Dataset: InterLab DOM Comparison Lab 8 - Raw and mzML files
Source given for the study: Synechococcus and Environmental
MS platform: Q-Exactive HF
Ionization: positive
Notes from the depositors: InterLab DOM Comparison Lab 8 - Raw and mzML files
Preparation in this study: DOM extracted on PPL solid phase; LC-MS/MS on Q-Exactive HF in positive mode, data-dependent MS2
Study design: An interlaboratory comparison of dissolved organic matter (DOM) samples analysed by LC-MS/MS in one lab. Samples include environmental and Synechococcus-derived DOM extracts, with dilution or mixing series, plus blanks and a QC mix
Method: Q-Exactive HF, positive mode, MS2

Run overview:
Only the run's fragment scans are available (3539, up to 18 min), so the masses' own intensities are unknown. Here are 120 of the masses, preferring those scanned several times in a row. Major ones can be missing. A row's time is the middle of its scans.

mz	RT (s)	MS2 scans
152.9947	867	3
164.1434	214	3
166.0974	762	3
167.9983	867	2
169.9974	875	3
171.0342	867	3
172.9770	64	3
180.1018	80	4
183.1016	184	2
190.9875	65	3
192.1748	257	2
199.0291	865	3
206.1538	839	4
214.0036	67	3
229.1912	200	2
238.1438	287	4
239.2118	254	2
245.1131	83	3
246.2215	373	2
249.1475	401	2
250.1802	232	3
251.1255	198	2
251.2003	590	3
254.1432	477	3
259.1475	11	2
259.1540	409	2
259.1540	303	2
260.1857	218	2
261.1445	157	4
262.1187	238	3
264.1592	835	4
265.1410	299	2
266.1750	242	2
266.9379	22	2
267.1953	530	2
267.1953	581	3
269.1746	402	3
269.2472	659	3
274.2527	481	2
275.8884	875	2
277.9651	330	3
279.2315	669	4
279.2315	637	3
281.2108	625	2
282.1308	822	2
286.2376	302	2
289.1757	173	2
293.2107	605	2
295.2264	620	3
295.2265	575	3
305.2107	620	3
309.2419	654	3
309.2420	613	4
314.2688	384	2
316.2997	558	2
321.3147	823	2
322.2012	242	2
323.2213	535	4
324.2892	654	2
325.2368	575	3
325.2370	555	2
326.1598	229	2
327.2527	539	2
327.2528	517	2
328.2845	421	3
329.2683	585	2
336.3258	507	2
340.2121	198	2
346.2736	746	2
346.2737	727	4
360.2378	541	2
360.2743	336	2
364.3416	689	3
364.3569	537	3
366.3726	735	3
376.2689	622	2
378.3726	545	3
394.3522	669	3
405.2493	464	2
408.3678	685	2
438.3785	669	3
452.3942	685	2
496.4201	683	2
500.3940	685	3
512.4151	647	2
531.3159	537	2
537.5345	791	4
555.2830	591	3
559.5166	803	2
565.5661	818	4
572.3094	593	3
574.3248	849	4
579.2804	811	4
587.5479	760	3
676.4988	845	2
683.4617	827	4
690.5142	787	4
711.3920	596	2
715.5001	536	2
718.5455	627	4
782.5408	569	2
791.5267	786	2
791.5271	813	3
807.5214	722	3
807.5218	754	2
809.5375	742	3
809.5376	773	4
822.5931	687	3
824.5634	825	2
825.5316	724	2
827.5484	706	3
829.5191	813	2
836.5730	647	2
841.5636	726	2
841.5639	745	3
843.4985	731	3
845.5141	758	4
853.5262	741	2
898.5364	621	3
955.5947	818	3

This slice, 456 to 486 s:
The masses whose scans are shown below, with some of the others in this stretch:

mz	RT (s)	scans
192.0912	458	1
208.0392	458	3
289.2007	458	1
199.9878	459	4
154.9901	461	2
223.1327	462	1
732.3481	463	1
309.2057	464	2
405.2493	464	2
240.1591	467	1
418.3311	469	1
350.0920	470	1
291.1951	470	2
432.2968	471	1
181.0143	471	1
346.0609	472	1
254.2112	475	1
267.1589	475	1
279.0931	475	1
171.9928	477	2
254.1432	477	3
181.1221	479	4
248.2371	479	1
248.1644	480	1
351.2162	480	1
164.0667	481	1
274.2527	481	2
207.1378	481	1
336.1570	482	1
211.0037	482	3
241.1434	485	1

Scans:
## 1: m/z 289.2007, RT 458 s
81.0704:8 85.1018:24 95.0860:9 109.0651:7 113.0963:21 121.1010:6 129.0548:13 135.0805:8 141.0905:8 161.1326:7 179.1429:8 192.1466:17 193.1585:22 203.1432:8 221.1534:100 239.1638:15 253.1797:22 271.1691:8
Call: Likely formula C15H28O5 ([M+H]+, ion C15H29O5+). (p = 0.93).
Peak formulas, by exact mass:
  81.0704 C6H9+
  85.1018 C6H13+
  95.0860 C7H11+
  109.0651 C7H9O+
  113.0963 C7H13O+
  121.1010 C9H13+
  129.0548 C6H9O3+
  135.0805 C9H11O+
  141.0905 C8H13O2+
  161.1326 C12H17+
  179.1429 C12H19O+
  193.1585 C13H21O+
  203.1432 C14H19O+
  221.1534 C14H21O2+
  239.1638 C14H23O3+
  253.1797 C15H25O3+ (2 H2O lost)

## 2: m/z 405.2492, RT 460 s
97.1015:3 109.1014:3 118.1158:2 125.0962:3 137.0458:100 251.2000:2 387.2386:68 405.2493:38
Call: Likely formula C21H32N4O4 ([M+H]+, ion C21H33N4O4+). (p = 0.81).
Structure candidates for C21H32N4O4 [M+H]+, most likely first:
  O=C(O)CCCCCCCCCCCCCCC(=O)n1cnc2c(=O)[nH]cnc21 (in silico): 0.07
  CCCCCCC(C(=O)CCCCCCCC(=O)O)n1cnc2c(=O)[nH]cnc21 (in silico): 0.03
  none of these: 0.90
Peak formulas, by exact mass:
  137.0458 C5H5N4O+
  387.2386 C21H31N4O3+ (H2O lost)
  405.2493 C21H33N4O4+ precursor

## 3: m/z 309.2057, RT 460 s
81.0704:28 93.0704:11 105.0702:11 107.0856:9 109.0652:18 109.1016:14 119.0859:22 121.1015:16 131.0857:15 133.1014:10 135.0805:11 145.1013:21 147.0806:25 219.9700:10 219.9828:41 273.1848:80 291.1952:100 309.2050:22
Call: Ion formula C18H29O4+; adduct and structure open. (p = 1.00).
Peak formulas, by exact mass:
  81.0704 C6H9+
  93.0704 C7H9+
  105.0702 C8H9+
  107.0856 C8H11+
  109.0652 C7H9O+
  109.1016 C8H13+
  119.0859 C9H11+
  121.1015 C9H13+
  131.0857 C10H11+
  133.1014 C10H13+
  135.0805 C9H11O+
  145.1013 C11H13+
  147.0806 C10H11O+
  273.1848 C18H25O2+ (2 H2O lost)
  291.1952 C18H27O3+ (H2O lost)
  309.2050 C18H29O4+ precursor

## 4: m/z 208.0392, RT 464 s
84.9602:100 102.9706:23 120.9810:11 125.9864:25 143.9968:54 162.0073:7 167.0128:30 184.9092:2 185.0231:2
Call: Probably not a sample metabolite as such: calcium adduct ion, CaC7H10N3O2+. (p = 0.60)

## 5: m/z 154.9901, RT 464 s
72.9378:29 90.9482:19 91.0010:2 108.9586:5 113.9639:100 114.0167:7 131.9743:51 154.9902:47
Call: Likely inorganic or metal-containing ion. (p = 0.80)

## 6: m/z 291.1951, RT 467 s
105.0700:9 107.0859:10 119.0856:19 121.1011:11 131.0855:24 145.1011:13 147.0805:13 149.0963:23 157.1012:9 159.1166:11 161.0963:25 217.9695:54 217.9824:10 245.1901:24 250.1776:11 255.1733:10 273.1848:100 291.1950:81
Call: Ion formula C18H27O3+; adduct and structure open. (p = 1.00).
Peak formulas, by exact mass:
  105.0700 C8H9+
  107.0859 C8H11+
  119.0856 C9H11+
  121.1011 C9H13+
  131.0855 C10H11+
  145.1011 C11H13+
  147.0805 C10H11O+
  149.0963 C10H13O+
  157.1012 C12H13+
  159.1166 C12H15+
  161.0963 C11H13O+
  245.1901 C17H25O+ (CH2O2 lost)
  273.1848 C18H25O2+ (H2O lost)
  291.1950 C18H27O3+ precursor

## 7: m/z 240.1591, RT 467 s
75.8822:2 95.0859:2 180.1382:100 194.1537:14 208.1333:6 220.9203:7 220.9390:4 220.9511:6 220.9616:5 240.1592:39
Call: Ion formula C13H22NO3+; adduct and structure open. (p = 0.97).
Peak formulas, by exact mass:
  180.1382 C11H18NO+ (C2H4O2 lost)
  194.1537 C12H20NO+ (CH2O2 lost)
  208.1333 C12H18NO2+ (CH4O lost)
  240.1592 C13H22NO3+ precursor

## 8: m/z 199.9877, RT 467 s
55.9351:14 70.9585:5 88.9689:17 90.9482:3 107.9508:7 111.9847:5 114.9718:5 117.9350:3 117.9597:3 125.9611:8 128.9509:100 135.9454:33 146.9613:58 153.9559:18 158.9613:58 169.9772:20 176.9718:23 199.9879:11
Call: Likely inorganic or metal-containing ion. (p = 0.80)

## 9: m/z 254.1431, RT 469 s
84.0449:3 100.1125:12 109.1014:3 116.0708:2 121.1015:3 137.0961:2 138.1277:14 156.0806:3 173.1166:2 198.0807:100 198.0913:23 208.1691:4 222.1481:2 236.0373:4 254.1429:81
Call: [M+H]+ of C11H19N5S, probably Irgarol, CSc1nc(NC2CC2)nc(NC(C)(C)C)n1. (p = 0.88). Likely class: Triazines.
Structure candidates for C11H19N5S [M+H]+, most likely first:
  Irgarol, CSc1nc(NC2CC2)nc(NC(C)(C)C)n1: 0.88
  none of these: 0.12
Peak formulas, by exact mass:
  100.1125 C6H14N+
  138.1277 C9H16N+
  198.0807 C7H12N5S+ (piece *Nc1nc(NC2CC2)nc(SC)n1)
  254.1429 C11H20N5S+ precursor

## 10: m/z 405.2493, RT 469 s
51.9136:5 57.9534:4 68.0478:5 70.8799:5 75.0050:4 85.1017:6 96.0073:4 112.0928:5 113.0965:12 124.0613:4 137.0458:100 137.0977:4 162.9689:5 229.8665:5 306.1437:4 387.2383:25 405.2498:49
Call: Likely formula C21H32N4O4 ([M+H]+, ion C21H33N4O4+). (p = 0.91). Likely class: Imidazopyrimidines.
Peak formulas, by exact mass:
  85.1017 C6H13+
  96.0073 C4H2NO2+
  113.0965 C7H13O+
  137.0458 C5H5N4O+
  405.2498 C21H33N4O4+ precursor

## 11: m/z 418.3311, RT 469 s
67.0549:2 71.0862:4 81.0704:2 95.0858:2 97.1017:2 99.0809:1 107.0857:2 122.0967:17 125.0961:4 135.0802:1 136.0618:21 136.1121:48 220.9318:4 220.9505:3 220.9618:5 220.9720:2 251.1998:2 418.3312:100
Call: Not annotated.

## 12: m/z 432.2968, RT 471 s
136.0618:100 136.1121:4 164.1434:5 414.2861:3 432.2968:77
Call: Likely formula C23H37N5O3 ([M+H]+, ion C23H38N5O3+). (p = 0.98). Likely class: Imidazopyrimidines.
Structure candidates for C23H37N5O3 [M+H]+, most likely first:
  O=C(O)CCCCCCCCCCCCCCCCC(=O)Nc1ncnc2nc[nH]c12 (in silico): 0.14
  9-(6-aminopurin-9-yl)-8-oxooctadecanoic acid, CCCCCCCCCC(C(=O)CCCCCCC(=O)O)n1cnc2c(N)ncnc21: 0.04
  10-(6-aminopurin-9-yl)-8-oxooctadecanoic acid, CCCCCCCCC(CC(=O)CCCCCCC(=O)O)n1cnc2c(N)ncnc21: 0.03
  none of these: 0.79
Peak formulas, by exact mass:
  136.0618 C5H6N5+
  164.1434 C11H18N+
  432.2968 C23H38N5O3+ precursor

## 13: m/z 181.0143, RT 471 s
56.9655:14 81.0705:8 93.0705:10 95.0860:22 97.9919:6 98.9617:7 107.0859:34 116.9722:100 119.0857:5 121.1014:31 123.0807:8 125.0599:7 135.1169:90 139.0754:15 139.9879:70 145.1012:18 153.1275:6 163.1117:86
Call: Likely inorganic or metal-containing ion. This scan alone may not settle the call. (p = 0.78)

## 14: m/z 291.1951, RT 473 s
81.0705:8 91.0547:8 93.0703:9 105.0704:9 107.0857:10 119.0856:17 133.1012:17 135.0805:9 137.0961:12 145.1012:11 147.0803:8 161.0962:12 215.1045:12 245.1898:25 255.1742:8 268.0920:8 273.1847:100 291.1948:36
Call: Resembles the [M+H-2H2O]+ spectrum of FA 18:2;O3 (m/z 293.2111); the precursor differs by -H2. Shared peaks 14, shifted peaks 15. Ion formula C18H27O3+. The formula is firmer than the structure.
Peak formulas, by exact mass:
  81.0705 C6H9+
  91.0547 C7H7+
  93.0703 C7H9+
  105.0704 C8H9+
  107.0857 C8H11+
  119.0856 C9H11+
  133.1012 C10H13+
  135.0805 C9H11O+
  137.0961 C9H13O+
  145.1012 C11H13+
  147.0803 C10H11O+
  161.0962 C11H13O+
  245.1898 C17H25O+ (CH2O2 lost)
  255.1742 C18H23O+ (2 H2O lost)
  273.1847 C18H25O2+ (H2O lost)
  291.1948 C18H27O3+ precursor

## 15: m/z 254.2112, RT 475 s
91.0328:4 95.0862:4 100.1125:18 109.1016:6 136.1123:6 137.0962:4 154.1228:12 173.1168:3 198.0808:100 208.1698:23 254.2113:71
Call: Best ion formula, uncertain: C15H28NO2+.

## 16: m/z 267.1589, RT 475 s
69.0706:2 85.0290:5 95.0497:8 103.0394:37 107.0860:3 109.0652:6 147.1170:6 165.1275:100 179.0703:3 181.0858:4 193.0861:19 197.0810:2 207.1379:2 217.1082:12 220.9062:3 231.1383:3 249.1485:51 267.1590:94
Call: Ion formula C15H23O4+; adduct and structure open. (p = 1.00).
Peak formulas, by exact mass:
  85.0290 C4H5O2+
  95.0497 C6H7O+
  103.0394 C4H7O3+
  109.0652 C7H9O+
  147.1170 C11H15+
  165.1275 C11H17O+
  193.0861 C11H13O3+ (C4H10O lost)
  249.1485 C15H21O3+ (H2O lost)
  267.1590 C15H23O4+ precursor

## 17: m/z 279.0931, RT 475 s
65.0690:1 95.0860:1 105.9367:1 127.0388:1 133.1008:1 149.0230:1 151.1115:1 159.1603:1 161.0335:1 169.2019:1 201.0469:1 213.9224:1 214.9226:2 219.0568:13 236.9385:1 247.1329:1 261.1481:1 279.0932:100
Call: Best ion formula, uncertain: C18H16OP+. This spectrum alone may not be enough to confirm it.

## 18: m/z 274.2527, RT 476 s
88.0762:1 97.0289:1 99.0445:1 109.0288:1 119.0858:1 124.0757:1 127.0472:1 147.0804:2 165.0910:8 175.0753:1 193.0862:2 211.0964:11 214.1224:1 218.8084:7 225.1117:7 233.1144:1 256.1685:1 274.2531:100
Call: Unassigned.

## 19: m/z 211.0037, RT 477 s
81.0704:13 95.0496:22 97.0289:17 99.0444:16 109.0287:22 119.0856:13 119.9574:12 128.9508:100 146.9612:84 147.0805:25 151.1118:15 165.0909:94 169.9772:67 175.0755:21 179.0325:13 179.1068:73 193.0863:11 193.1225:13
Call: Probably not a sample metabolite as such: iron adduct ion, FeC6H9N3O2+. (p = 0.72)

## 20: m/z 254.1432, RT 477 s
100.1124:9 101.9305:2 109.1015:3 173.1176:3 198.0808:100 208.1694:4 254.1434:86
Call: [M+H]+ of C11H19N5S: Irgarol, CSc1nc(NC2CC2)nc(NC(C)(C)C)n1. (p = 0.93). Likely class: Triazines.
Structure candidates for C11H19N5S [M+H]+, most likely first:
  Irgarol, CSc1nc(NC2CC2)nc(NC(C)(C)C)n1: 0.93
  none of these: 0.07
Peak formulas, by exact mass:
  100.1124 C6H14N+
  198.0808 C7H12N5S+ (piece *Nc1nc(NC2CC2)nc(SC)n1)
  254.1434 C11H20N5S+ precursor

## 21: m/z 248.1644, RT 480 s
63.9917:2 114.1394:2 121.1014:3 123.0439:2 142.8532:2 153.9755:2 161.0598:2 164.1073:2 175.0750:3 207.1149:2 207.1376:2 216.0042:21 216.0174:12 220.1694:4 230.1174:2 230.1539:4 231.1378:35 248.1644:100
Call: Ion formula C15H22NO2+; adduct and structure open. (p = 0.98).
Peak formulas, by exact mass:
  121.1014 C9H13+
  123.0439 C7H7O2+
  161.0598 C10H9O2+ (C5H13N lost)
  164.1073 C10H14NO+ (C5H8O lost)
  175.0750 C11H11O2+ (C4H11N lost)
  207.1376 C13H19O2+ (C2H3N lost)
  220.1694 C14H22NO+ (CO lost)
  230.1539 C15H20NO+ (H2O lost)
  231.1378 C15H19O2+ (NH3 lost)
  248.1644 C15H22NO2+ precursor

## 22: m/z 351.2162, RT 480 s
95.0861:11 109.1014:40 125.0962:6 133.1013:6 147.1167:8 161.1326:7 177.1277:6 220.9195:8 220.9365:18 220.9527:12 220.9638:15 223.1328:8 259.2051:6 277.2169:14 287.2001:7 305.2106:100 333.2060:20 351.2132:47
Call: Likely formula C20H30O5 ([M+H]+, ion C20H31O5+).

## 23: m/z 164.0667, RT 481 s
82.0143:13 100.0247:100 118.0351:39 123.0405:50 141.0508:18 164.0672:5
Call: Probably not a sample metabolite as such: magnesium adduct ion, MgC6H10N3O+. (p = 0.56)

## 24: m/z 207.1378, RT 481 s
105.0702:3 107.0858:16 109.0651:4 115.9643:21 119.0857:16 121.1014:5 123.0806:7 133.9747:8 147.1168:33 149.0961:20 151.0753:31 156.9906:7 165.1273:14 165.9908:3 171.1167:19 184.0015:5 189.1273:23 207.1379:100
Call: Ion formula C13H19O2+; adduct and structure open. (p = 0.99).
Peak formulas, by exact mass:
  105.0702 C8H9+
  107.0858 C8H11+
  109.0651 C7H9O+ (C6H10O lost)
  119.0857 C9H11+ (C4H8O2 lost)
  121.1014 C9H13+ (C4H6O2 lost)
  123.0806 C8H11O+ (C5H8O lost)
  147.1168 C11H15+ (C2H4O2 lost)
  149.0961 C10H13O+ (C3H6O lost)
  151.0753 C9H11O2+ (C4H8 lost)
  165.1273 C11H17O+ (C2H2O lost)
  171.1167 C13H15+ (2 H2O lost)
  189.1273 C13H17O+ (H2O lost)
  207.1379 C13H19O2+ precursor

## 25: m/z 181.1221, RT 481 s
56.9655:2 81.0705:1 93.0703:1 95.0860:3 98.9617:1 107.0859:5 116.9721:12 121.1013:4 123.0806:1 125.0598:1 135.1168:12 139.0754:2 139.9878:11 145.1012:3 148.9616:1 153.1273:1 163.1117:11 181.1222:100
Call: [M+H]+ of C11H16O2; best candidate, uncertain: Dihydroactinidiolide, CC1(C)CCCC2(C)OC(=O)C=C12. (p = 0.56).
Structure candidates for C11H16O2 [M+H]+, most likely first:
  Dihydroactinidiolide, CC1(C)CCCC2(C)OC(=O)C=C12: 0.56
  none of these: 0.44
Peak formulas, by exact mass:
  81.0705 C6H9+
  93.0703 C7H9+ (C4H8O2 lost)
  95.0860 C7H11+ (C4H6O2 lost)
  107.0859 C8H11+ (C3H6O2 lost)
  121.1013 C9H13+ (C2H4O2 lost)
  123.0806 C8H11O+ (C3H6O lost)
  125.0598 C7H9O2+ (C4H8 lost)
  135.1168 C10H15+ (CH2O2 lost)
  139.0754 C8H11O2+ (C3H6 lost)
  145.1012 C11H13+ (2 H2O lost)
  153.1273 C10H17O+ (CO lost)
  163.1117 C11H15O+ (H2O lost)
  181.1222 C11H17O2+ precursor

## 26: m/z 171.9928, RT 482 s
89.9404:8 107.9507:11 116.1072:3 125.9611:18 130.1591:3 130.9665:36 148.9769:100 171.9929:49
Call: Likely inorganic or metal-containing ion. (p = 0.80)

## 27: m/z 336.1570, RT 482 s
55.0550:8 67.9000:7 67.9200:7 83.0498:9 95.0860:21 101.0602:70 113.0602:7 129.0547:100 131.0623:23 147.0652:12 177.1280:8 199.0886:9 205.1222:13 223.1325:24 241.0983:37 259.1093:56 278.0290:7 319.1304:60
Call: Likely formula C15H23ClO5 ([M+NH4]+, ion C15H27ClNO5+). (p = 0.76).
Peak formulas, by exact mass:
  55.0550 C4H7+
  83.0498 C5H7O+
  95.0860 C7H11+
  101.0602 C5H9O2+
  113.0602 C6H9O2+
  129.0547 C6H9O3+
  131.0623 C7H12Cl+
  147.0652 C6H11O4+
  177.1280 C12H17O+
  199.0886 C11H16ClO+
  205.1222 C13H17O2+
  223.1325 C13H19O3+
  259.1093 C13H20ClO3+ (C2H7NO2 lost)
  319.1304 C15H24ClO5+ (NH3 lost)

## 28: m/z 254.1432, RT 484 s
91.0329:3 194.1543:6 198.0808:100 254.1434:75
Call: [M+H]+ of C11H19N5S: Irgarol, CSc1nc(NC2CC2)nc(NC(C)(C)C)n1. (p = 0.92). Likely class: Triazines.
Structure candidates for C11H19N5S [M+H]+, most likely first:
  Irgarol, CSc1nc(NC2CC2)nc(NC(C)(C)C)n1: 0.92
  none of these: 0.08
Peak formulas, by exact mass:
  198.0808 C7H12N5S+ (piece *Nc1nc(NC2CC2)nc(SC)n1)
  254.1434 C11H20N5S+ precursor

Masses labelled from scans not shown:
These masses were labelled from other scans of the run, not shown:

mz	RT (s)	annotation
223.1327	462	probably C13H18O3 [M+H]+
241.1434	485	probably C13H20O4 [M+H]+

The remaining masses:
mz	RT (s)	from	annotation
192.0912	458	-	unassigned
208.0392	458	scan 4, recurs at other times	probably a calcium adduct ion (perhaps background, or a peak's tail)
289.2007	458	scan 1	probably C15H28O5 [M+H]+
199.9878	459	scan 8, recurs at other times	probably an inorganic or metal-containing ion (perhaps background, or a peak's tail)
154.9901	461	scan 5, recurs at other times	probably an inorganic or metal-containing ion (perhaps background, or a peak's tail)
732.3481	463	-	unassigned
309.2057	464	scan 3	C18H29O4+
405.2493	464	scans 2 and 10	probably C21H32N4O4 [M+H]+
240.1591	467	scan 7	C13H22NO3+
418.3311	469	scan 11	unassigned
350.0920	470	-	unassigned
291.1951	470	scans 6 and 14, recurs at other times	C18H27O3+ (perhaps background, or a peak's tail)
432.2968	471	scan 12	probably C23H37N5O3 [M+H]+
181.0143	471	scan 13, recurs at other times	probably an inorganic or metal-containing ion (perhaps background, or a peak's tail)
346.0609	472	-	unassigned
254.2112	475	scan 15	tentatively C15H28NO2+
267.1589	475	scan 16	C15H23O4+
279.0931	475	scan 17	tentatively C18H16OP+
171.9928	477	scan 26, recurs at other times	probably an inorganic or metal-containing ion (perhaps background, or a peak's tail)
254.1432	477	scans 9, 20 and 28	likely Irgarol, C11H19N5S [M+H]+
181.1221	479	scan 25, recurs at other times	tentatively Dihydroactinidiolide, C11H16O2 [M+H]+ (perhaps background, or a peak's tail)
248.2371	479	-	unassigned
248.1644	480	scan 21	C15H22NO2+
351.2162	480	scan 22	probably C20H30O5 [M+H]+
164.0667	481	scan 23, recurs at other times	probably a magnesium adduct ion (perhaps background, or a peak's tail)
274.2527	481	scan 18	unassigned
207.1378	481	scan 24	C13H19O2+
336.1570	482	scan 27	probably C15H23ClO5 [M+NH4]+
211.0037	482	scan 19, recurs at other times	probably an iron adduct ion (perhaps background, or a peak's tail)